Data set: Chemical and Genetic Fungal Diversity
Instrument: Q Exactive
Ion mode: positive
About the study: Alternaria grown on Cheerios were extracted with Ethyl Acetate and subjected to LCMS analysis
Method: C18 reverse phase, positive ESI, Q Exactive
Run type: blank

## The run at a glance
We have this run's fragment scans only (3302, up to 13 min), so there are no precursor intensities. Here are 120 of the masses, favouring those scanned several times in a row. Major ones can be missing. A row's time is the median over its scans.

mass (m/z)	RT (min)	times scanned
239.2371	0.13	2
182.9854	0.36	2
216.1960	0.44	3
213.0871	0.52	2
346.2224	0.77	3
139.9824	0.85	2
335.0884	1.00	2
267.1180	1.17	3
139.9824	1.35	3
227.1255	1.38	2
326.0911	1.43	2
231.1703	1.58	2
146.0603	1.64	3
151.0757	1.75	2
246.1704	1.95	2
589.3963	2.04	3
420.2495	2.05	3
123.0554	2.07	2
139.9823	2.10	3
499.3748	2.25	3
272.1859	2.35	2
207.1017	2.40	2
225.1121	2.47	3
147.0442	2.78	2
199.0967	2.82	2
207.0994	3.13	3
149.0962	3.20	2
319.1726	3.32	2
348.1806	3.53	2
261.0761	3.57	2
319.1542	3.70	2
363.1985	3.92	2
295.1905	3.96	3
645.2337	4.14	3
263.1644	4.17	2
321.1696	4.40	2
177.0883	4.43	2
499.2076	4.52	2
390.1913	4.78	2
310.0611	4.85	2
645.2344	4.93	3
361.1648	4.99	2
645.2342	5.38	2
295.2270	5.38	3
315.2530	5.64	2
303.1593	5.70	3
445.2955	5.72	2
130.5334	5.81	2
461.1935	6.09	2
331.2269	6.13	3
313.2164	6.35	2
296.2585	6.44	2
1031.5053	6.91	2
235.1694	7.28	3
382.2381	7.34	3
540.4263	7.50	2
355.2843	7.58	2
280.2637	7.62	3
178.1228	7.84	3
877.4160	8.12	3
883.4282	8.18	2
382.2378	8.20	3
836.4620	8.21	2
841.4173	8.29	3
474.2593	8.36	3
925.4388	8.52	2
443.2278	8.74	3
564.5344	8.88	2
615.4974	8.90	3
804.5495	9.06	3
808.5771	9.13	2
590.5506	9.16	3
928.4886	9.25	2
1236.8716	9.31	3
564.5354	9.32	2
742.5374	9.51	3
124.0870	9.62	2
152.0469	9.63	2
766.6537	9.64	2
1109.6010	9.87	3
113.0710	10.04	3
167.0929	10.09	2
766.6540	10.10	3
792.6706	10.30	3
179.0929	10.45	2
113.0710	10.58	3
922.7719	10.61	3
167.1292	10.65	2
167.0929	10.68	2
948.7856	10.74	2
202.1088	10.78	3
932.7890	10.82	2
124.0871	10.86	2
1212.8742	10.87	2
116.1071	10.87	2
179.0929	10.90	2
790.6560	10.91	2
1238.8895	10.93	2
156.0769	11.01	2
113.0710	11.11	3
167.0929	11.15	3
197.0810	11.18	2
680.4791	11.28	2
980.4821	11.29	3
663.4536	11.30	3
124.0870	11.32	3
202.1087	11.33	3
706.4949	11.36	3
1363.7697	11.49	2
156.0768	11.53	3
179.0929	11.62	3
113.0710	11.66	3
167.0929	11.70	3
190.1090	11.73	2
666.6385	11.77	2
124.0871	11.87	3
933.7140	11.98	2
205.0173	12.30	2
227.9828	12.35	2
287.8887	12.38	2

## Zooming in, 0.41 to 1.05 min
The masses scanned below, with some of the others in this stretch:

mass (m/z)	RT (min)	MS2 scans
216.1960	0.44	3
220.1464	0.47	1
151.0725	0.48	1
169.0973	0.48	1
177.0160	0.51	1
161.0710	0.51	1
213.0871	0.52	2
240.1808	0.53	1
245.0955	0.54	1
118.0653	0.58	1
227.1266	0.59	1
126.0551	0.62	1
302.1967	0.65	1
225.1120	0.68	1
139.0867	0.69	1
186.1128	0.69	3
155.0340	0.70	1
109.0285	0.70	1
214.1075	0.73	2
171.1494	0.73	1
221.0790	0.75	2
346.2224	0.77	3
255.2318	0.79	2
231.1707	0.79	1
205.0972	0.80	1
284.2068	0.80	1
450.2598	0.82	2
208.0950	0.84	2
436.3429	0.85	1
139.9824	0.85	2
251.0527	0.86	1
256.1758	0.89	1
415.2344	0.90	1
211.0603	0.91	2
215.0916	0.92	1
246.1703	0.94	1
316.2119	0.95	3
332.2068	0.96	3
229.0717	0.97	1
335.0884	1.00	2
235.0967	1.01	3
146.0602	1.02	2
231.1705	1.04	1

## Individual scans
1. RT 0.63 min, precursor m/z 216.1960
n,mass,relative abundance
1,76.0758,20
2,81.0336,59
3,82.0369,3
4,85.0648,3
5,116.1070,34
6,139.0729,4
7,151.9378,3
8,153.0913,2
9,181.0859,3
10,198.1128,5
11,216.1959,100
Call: C12H26NO2+; most likely C12H25NO2 as [M+H]+. No structure assigned. Confidence 0.75.
Fragment ions:
- 216.1959 = C12H26NO2+ (precursor)
- 116.1070 = C6H14NO+
- 85.0648 = C5H9O+
- 81.0336 = C5H5O+
- 76.0758 = C3H10NO+

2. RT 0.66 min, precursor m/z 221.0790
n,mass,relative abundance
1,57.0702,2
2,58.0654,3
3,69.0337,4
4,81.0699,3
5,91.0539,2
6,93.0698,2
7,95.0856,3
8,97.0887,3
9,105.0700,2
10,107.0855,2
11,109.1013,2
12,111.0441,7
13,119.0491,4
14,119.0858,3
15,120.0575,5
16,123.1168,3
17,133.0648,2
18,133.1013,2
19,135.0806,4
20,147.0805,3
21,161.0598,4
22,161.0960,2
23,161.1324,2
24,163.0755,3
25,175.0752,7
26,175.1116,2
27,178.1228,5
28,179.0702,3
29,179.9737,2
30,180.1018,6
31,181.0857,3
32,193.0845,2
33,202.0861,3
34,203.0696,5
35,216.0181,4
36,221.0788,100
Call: Best ion formula, uncertain: C10H14NaO4+. This scan alone may not settle the call. Confidence 0.62.
Fragment ions:
- 221.0788 = C10H14NaO4+ (precursor)
- 193.0845 = C9H14NaO3+ (loss of CO)
- 181.0857 = C10H13O3+ (loss of HNaO)
- 179.0702 = C10H11O3+
- 163.0755 = C10H11O2+
- 161.0598 = C10H9O2+
- 147.0805 = C10H11O+
- 135.0806 = C9H11O+ (loss of CH3NaO3)
- 133.0648 = C9H9O+
- 120.0575 = C8H8O+•
- 119.0858 = C9H11+
- 119.0491 = C8H7O+
- 111.0441 = C6H7O2+
- 109.1013 = C8H13+
- 107.0855 = C8H11+
- 105.0700 = C8H9+
- 95.0856 = C7H11+
- 93.0698 = C7H9+
- 91.0539 = C7H7+
- 81.0699 = C6H9+
- 69.0337 = C4H5O+
- 57.0702 = C4H9+

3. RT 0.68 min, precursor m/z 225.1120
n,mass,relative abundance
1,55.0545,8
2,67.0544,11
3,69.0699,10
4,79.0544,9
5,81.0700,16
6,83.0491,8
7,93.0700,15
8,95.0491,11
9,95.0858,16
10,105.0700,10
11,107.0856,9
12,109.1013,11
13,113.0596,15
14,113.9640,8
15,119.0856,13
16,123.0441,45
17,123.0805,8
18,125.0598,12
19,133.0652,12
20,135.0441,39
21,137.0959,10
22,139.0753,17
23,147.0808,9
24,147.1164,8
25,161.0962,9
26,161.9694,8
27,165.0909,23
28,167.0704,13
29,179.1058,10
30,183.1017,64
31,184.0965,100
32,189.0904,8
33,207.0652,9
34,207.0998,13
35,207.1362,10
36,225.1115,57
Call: C12H17O4+; most likely C12H16O4 as [M+H]+. No structure assigned. Confidence 0.95.
Fragment ions:
- 225.1115 = C12H17O4+ (precursor)
- 189.0904 = C12H13O2+ (loss of 2 H2O)
- 183.1017 = C10H15O3+ (loss of C2H2O)
- 179.1058 = C11H15O2+ (loss of CH2O2)
- 167.0704 = C9H11O3+ (loss of C3H6O)
- 165.0909 = C10H13O2+ (loss of C2H4O2)
- 161.0962 = C11H13O+ (loss of CH2O2 + H2O)
- 147.1164 = C11H15+ (loss of CH2O4)
- 147.0808 = C10H11O+ (loss of C2H6O3)
- 139.0753 = C8H11O2+ (loss of C4H6O2)
- 137.0959 = C9H13O+ (loss of C3H4O3)
- 135.0441 = C8H7O2+ (loss of C4H10O2)
- 133.0652 = C9H9O+ (loss of C3H8O3)
- 125.0598 = C7H9O2+
- 123.0805 = C8H11O+
- 123.0441 = C7H7O2+
- 119.0856 = C9H11+
- 113.0596 = C6H9O2+
- 109.1013 = C8H13+
- 107.0856 = C8H11+
- 105.0700 = C8H9+
- 95.0858 = C7H11+
- 95.0491 = C6H7O+
- 93.0700 = C7H9+
- 83.0491 = C5H7O+
- 81.0700 = C6H9+
- 79.0544 = C6H7+
- 69.0699 = C5H9+
- 67.0544 = C5H7+
- 55.0545 = C4H7+

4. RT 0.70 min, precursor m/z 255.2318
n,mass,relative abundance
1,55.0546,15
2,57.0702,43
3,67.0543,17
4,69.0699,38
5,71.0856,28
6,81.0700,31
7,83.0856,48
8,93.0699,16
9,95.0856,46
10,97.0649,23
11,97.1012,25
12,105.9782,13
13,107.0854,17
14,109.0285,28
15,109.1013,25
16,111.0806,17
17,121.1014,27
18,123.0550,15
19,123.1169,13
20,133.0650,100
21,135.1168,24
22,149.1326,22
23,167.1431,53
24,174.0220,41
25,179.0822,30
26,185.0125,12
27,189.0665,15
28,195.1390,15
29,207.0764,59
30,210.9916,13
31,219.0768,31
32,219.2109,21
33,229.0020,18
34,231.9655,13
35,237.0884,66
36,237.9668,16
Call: The ion is C16H31O2+. Confidence 1.00.
Fragment ions:
- 219.2109 = C16H27+ (loss of 2 H2O)
- 167.1431 = C11H19O+ (loss of C5H12O)
- 135.1168 = C10H15+
- 123.1169 = C9H15+
- 121.1014 = C9H13+
- 111.0806 = C7H11O+
- 109.1013 = C8H13+
- 107.0854 = C8H11+
- 97.1012 = C7H13+
- 97.0649 = C6H9O+
- 95.0856 = C7H11+
- 93.0699 = C7H9+
- 83.0856 = C6H11+
- 81.0700 = C6H9+
- 71.0856 = C5H11+
- 69.0699 = C5H9+
- 67.0543 = C5H7+
- 57.0702 = C4H9+
- 55.0546 = C4H7+

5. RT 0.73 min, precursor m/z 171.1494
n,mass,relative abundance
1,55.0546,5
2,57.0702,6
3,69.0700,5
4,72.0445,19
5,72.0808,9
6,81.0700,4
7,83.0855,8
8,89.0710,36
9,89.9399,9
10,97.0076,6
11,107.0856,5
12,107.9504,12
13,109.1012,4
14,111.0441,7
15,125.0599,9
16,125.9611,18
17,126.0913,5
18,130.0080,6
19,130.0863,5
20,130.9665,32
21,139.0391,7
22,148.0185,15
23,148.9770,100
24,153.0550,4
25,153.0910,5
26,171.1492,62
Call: Best ion formula, uncertain: C9H19N2O+. Some main peaks are unassigned, so the spectrum may be mixed.

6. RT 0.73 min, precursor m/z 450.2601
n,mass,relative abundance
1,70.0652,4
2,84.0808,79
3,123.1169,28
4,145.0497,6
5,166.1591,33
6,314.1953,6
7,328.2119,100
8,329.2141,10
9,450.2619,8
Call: Tentative formulas, best first: C23H36N3O6+, score 0.69. The first would be C23H35N3O6 as [M+H]+. Assuming C23H36N3O6+: assigned product ions: 328.2119 C17H30NO5+, 314.1953 C16H28NO5+, 166.1591 C11H20N+, 145.0497 C6H9O4+, 123.1169 C9H15+, 84.0808 C5H10N+, 70.0652 C4H8N+. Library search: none.

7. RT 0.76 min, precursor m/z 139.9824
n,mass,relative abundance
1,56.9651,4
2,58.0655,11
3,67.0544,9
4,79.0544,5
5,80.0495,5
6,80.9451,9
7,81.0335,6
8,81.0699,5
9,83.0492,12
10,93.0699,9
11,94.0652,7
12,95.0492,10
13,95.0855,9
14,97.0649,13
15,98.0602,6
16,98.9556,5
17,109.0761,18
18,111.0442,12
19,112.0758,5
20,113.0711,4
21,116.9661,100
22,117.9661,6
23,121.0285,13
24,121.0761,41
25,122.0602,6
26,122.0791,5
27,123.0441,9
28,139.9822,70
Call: Formula: undetermined. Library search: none.

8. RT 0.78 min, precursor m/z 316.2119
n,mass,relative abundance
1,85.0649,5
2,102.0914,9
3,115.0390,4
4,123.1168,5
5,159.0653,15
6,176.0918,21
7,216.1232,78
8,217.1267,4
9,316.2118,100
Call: Tentatively COC(=O)CCC(=O)OCCN1C(C)(C)CC(O)CC1(C)C (C16H29NO5, [M+H]+). Confidence 0.66.
Fragment ions:
- 316.2118 = C16H30NO5+ (precursor)
- 216.1232 = C10H18NO4+
- 176.0918 = C7H14NO4+
- 159.0653 = C7H11O4+
- 123.1168 = C9H15+
- 115.0390 = C5H7O3+
- 102.0914 = C5H12NO+
- 85.0649 = C5H9O+
Possible structures for C16H29NO5 [M+H]+ (probability):
- COC(=O)CCC(=O)OCCN1C(C)(C)CC(O)CC1(C)C, p=0.66
- C=C(CC(=O)OC)OOCCN1C(C)(C)CC(O)CC1(C)C, p=0.06
- COC(=O)CCC(=O)OCCN1C(C)(C)CCC(O)C1(C)C, p=0.03
- something else, p=0.25

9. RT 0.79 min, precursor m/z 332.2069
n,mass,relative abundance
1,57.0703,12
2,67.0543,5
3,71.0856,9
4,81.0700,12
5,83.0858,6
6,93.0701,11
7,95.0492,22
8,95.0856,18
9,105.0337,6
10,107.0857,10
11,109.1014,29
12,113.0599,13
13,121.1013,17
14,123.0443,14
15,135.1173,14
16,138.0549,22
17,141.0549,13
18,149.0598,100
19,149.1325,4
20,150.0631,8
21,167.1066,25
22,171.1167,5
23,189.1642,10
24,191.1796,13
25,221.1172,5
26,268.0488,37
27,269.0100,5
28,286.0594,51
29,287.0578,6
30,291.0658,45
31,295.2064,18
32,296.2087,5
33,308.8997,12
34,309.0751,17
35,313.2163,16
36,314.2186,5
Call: Best ion formula, uncertain: C16H30NO6+. This scan alone may not settle the call. Confidence 0.79.
Fragment ions:
- 221.1172 = C13H17O3+
- 191.1796 = C14H23+
- 189.1642 = C14H21+
- 171.1167 = C13H15+
- 167.1066 = C10H15O2+
- 149.1325 = C11H17+
- 149.0598 = C9H9O2+
- 141.0549 = C7H9O3+
- 138.0549 = C7H8NO2+
- 135.1173 = C10H15+
- 123.0443 = C7H7O2+
- 121.1013 = C9H13+
- 113.0599 = C6H9O2+
- 109.1014 = C8H13+
- 107.0857 = C8H11+
- 105.0337 = C7H5O+
- 95.0856 = C7H11+
- 95.0492 = C6H7O+
- 93.0701 = C7H9+
- 83.0858 = C6H11+
- 81.0700 = C6H9+
- 71.0856 = C5H11+
- 67.0543 = C5H7+
- 57.0703 = C4H9+

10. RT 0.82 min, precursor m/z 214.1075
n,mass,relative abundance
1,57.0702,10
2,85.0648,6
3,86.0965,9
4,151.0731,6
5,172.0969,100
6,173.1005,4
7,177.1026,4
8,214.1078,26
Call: C10H16NO4+; most likely C10H15NO4 as [M+H]+. No structure assigned. Confidence 0.70.
Fragment ions:
- 214.1078 = C10H16NO4+ (precursor)
- 172.0969 = C8H14NO3+ (loss of C2H2O)
- 86.0965 = C5H12N+
- 85.0648 = C5H9O+
- 57.0702 = C4H9+

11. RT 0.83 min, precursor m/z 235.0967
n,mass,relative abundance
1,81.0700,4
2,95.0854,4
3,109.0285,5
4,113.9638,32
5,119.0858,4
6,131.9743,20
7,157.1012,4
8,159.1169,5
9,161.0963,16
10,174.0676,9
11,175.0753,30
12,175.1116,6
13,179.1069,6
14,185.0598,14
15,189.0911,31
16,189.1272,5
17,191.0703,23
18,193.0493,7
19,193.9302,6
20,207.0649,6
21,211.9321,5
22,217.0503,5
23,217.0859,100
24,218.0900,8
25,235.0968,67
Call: C13H15O4+; most likely C13H14O4 as [M+H]+. No structure assigned. Confidence 0.82.
Fragment ions:
- 235.0968 = C13H15O4+ (precursor)
- 217.0859 = C13H13O3+ (loss of H2O)
- 207.0649 = C11H11O4+ (loss of C2H4)
- 193.0493 = C10H9O4+ (loss of C3H6)
- 191.0703 = C11H11O3+ (loss of C2H4O)
- 189.0911 = C12H13O2+ (loss of CH2O2)
- 185.0598 = C12H9O2+
- 179.1069 = C11H15O2+ (loss of C2O2)
- 175.0753 = C11H11O2+ (loss of C2H4O2)
- 161.0963 = C11H13O+ (loss of C2H2O3)
- 157.1012 = C12H13+ (loss of CH2O4)
- 119.0858 = C9H11+
- 109.0285 = C6H5O2+
- 95.0854 = C7H11+
- 81.0700 = C6H9+

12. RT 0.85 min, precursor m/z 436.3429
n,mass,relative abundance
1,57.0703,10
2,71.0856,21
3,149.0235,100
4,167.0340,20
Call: C26H46NO4+; most likely C26H42O4 as [M+NH4]+. No structure assigned. Confidence 0.92. Likely class: Benzene and substituted derivatives.
Fragment ions:
- 167.0340 = C8H7O4+
- 149.0235 = C8H5O3+
- 71.0856 = C5H11+
- 57.0703 = C4H9+
Possible structures for C26H42O4 [M+NH4]+ (probability):
- Dinonyl phthalate, CCCCCCCCCOC(=O)c1ccccc1C(=O)OCCCCCCCCC, p=0.11
- Octyl decyl phthalate, CCCCCCCCCCOC(=O)c1ccccc1C(=O)OCCCCCCCC, p=0.05
- 1-O-heptyl 2-O-undecyl benzene-1,2-dicarboxylate, CCCCCCCCCCCOC(=O)c1ccccc1C(=O)OCCCCCCC, p=0.04
- bis(2-ethylheptyl) benzene-1,2-dicarboxylate, CCCCCC(CC)COC(=O)c1ccccc1C(=O)OCC(CC)CCCCC, p=0.03
- something else, p=0.77

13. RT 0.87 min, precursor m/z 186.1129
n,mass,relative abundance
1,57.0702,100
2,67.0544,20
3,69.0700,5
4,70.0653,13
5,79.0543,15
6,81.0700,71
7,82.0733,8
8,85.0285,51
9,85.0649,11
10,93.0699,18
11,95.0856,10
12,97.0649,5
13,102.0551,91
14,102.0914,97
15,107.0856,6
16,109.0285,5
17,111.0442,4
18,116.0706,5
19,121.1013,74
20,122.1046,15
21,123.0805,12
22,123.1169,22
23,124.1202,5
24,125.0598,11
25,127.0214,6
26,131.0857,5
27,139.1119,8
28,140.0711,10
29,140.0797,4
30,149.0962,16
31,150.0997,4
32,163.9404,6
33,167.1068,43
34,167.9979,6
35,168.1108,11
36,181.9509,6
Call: C9H16NO3+; most likely C9H15NO3 as [M+H]+. No structure assigned. Confidence 0.82.
Fragment ions:
- 140.0711 = C7H10NO2+ (loss of C2H6O)
- 125.0598 = C7H9O2+ (loss of C2H7NO)
- 123.0805 = C8H11O+ (loss of CH5NO2)
- 116.0706 = C5H10NO2+ (loss of C4H6O)
- 111.0442 = C6H7O2+ (loss of C3H9NO)
- 109.0285 = C6H5O2+
- 107.0856 = C8H11+ (loss of CH5NO3)
- 102.0914 = C5H12NO+ (loss of C4H4O2)
- 102.0551 = C4H8NO2+ (loss of C5H8O)
- 97.0649 = C6H9O+ (loss of C3H7NO2)
- 95.0856 = C7H11+ (loss of C2H5NO3)
- 93.0699 = C7H9+ (loss of C2H7NO3)
- 85.0649 = C5H9O+
- 85.0285 = C4H5O2+
- 81.0700 = C6H9+
- 79.0543 = C6H7+
- 70.0653 = C4H8N+
- 69.0700 = C5H9+
- 67.0544 = C5H7+
- 57.0702 = C4H9+
Possible structures for C9H15NO3 [M+H]+ (probability):
- CC(=O)CC(=O)NC(=O)CC(C)C (in silico), p=0.07
- 2-methyl-N-(3-oxobutanoyl)butanamide, CCC(C)C(=O)NC(=O)CC(C)=O, p=0.06
- N-(3-oxobutanoyl)pentanamide, CCCCC(=O)NC(=O)CC(C)=O, p=0.04
- something else, p=0.83

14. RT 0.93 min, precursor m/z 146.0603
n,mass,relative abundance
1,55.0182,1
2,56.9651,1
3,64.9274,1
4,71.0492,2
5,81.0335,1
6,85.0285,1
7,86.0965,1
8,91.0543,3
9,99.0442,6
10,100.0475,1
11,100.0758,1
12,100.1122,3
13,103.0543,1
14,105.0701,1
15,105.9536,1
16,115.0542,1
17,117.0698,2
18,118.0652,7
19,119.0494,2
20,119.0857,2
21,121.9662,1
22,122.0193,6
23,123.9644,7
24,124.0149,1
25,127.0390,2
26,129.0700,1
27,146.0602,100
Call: The ion is C9H8NO+. This scan alone may not settle the call.

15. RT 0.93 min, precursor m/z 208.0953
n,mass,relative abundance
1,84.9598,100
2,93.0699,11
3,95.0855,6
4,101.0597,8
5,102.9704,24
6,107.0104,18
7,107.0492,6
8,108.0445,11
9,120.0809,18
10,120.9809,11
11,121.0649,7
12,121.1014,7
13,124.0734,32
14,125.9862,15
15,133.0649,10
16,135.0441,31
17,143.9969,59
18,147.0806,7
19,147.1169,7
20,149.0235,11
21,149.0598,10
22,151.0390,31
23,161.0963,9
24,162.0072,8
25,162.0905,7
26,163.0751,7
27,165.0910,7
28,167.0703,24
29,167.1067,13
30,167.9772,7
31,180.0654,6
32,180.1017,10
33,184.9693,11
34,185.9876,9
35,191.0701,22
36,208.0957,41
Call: Best ion formula, uncertain: C9H15NNaO3+. This spectrum alone may not be enough to confirm it.

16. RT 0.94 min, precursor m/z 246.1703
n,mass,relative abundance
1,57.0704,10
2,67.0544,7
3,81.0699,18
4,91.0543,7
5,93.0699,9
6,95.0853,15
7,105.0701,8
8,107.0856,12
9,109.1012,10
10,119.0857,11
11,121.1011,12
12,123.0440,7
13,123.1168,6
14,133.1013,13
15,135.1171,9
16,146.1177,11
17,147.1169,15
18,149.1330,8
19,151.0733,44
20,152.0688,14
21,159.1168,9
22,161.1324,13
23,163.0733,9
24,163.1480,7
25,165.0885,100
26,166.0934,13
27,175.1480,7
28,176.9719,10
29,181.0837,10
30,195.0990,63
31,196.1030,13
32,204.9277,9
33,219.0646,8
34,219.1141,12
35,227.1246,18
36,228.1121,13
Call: The ion is C12H24NO4+. This scan alone may not settle the call. Some main peaks are unassigned, so the spectrum may be mixed.

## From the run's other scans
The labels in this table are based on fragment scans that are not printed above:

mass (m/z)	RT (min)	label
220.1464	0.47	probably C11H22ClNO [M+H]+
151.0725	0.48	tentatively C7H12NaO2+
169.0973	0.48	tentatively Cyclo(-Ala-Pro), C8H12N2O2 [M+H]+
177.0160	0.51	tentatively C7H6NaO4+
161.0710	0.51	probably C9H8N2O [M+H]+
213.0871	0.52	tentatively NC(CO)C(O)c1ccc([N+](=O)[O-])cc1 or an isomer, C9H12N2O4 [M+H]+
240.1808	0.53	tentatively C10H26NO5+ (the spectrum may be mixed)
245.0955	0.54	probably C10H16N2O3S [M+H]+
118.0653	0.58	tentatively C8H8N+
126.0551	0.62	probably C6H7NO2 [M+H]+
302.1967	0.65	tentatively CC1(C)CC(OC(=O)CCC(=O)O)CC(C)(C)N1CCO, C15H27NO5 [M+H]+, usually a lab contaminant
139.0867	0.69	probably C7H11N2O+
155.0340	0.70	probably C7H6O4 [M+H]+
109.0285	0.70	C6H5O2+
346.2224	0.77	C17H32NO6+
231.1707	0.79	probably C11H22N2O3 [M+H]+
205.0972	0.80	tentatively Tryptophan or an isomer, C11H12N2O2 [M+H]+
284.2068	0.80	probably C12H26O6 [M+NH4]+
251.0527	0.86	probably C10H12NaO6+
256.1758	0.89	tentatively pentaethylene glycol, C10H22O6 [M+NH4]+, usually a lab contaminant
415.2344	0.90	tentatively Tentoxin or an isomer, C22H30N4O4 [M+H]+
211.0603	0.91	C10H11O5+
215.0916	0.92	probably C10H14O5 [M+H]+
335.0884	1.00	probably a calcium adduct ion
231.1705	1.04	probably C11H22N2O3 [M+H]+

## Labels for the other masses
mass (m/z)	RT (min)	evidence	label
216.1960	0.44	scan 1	probably C12H25NO2 [M+H]+
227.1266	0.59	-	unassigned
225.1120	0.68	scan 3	probably C12H16O4 [M+H]+
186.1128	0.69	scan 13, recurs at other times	probably C9H15NO3 [M+H]+ (perhaps background, or a peak's tail)
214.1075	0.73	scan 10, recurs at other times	probably C10H15NO4 [M+H]+ (perhaps background, or a peak's tail)
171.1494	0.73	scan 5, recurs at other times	tentatively C9H19N2O+ (the spectrum may be mixed) (perhaps background, or a peak's tail)
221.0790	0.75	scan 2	tentatively C10H14NaO4+
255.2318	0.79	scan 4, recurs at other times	C16H31O2+ (perhaps background, or a peak's tail)
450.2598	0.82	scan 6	unassigned
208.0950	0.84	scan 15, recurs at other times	tentatively C9H15NNaO3+ (perhaps background, or a peak's tail)
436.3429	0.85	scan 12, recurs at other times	probably C26H42O4 [M+NH4]+ (perhaps background, or a peak's tail)
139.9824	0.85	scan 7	unassigned
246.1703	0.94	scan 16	probably C12H24NO4+ (the spectrum may be mixed)
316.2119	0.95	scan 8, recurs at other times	tentatively COC(=O)CCC(=O)OCCN1C(C)(C)CC(O)CC1(C)C, C16H29NO5 [M+H]+, usually a lab contaminant (perhaps background, or a peak's tail)
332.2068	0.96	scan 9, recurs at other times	tentatively C16H30NO6+ (perhaps background, or a peak's tail)
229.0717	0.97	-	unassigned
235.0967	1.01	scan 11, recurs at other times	probably C13H14O4 [M+H]+ (perhaps background, or a peak's tail)
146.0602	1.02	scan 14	probably C9H8NO+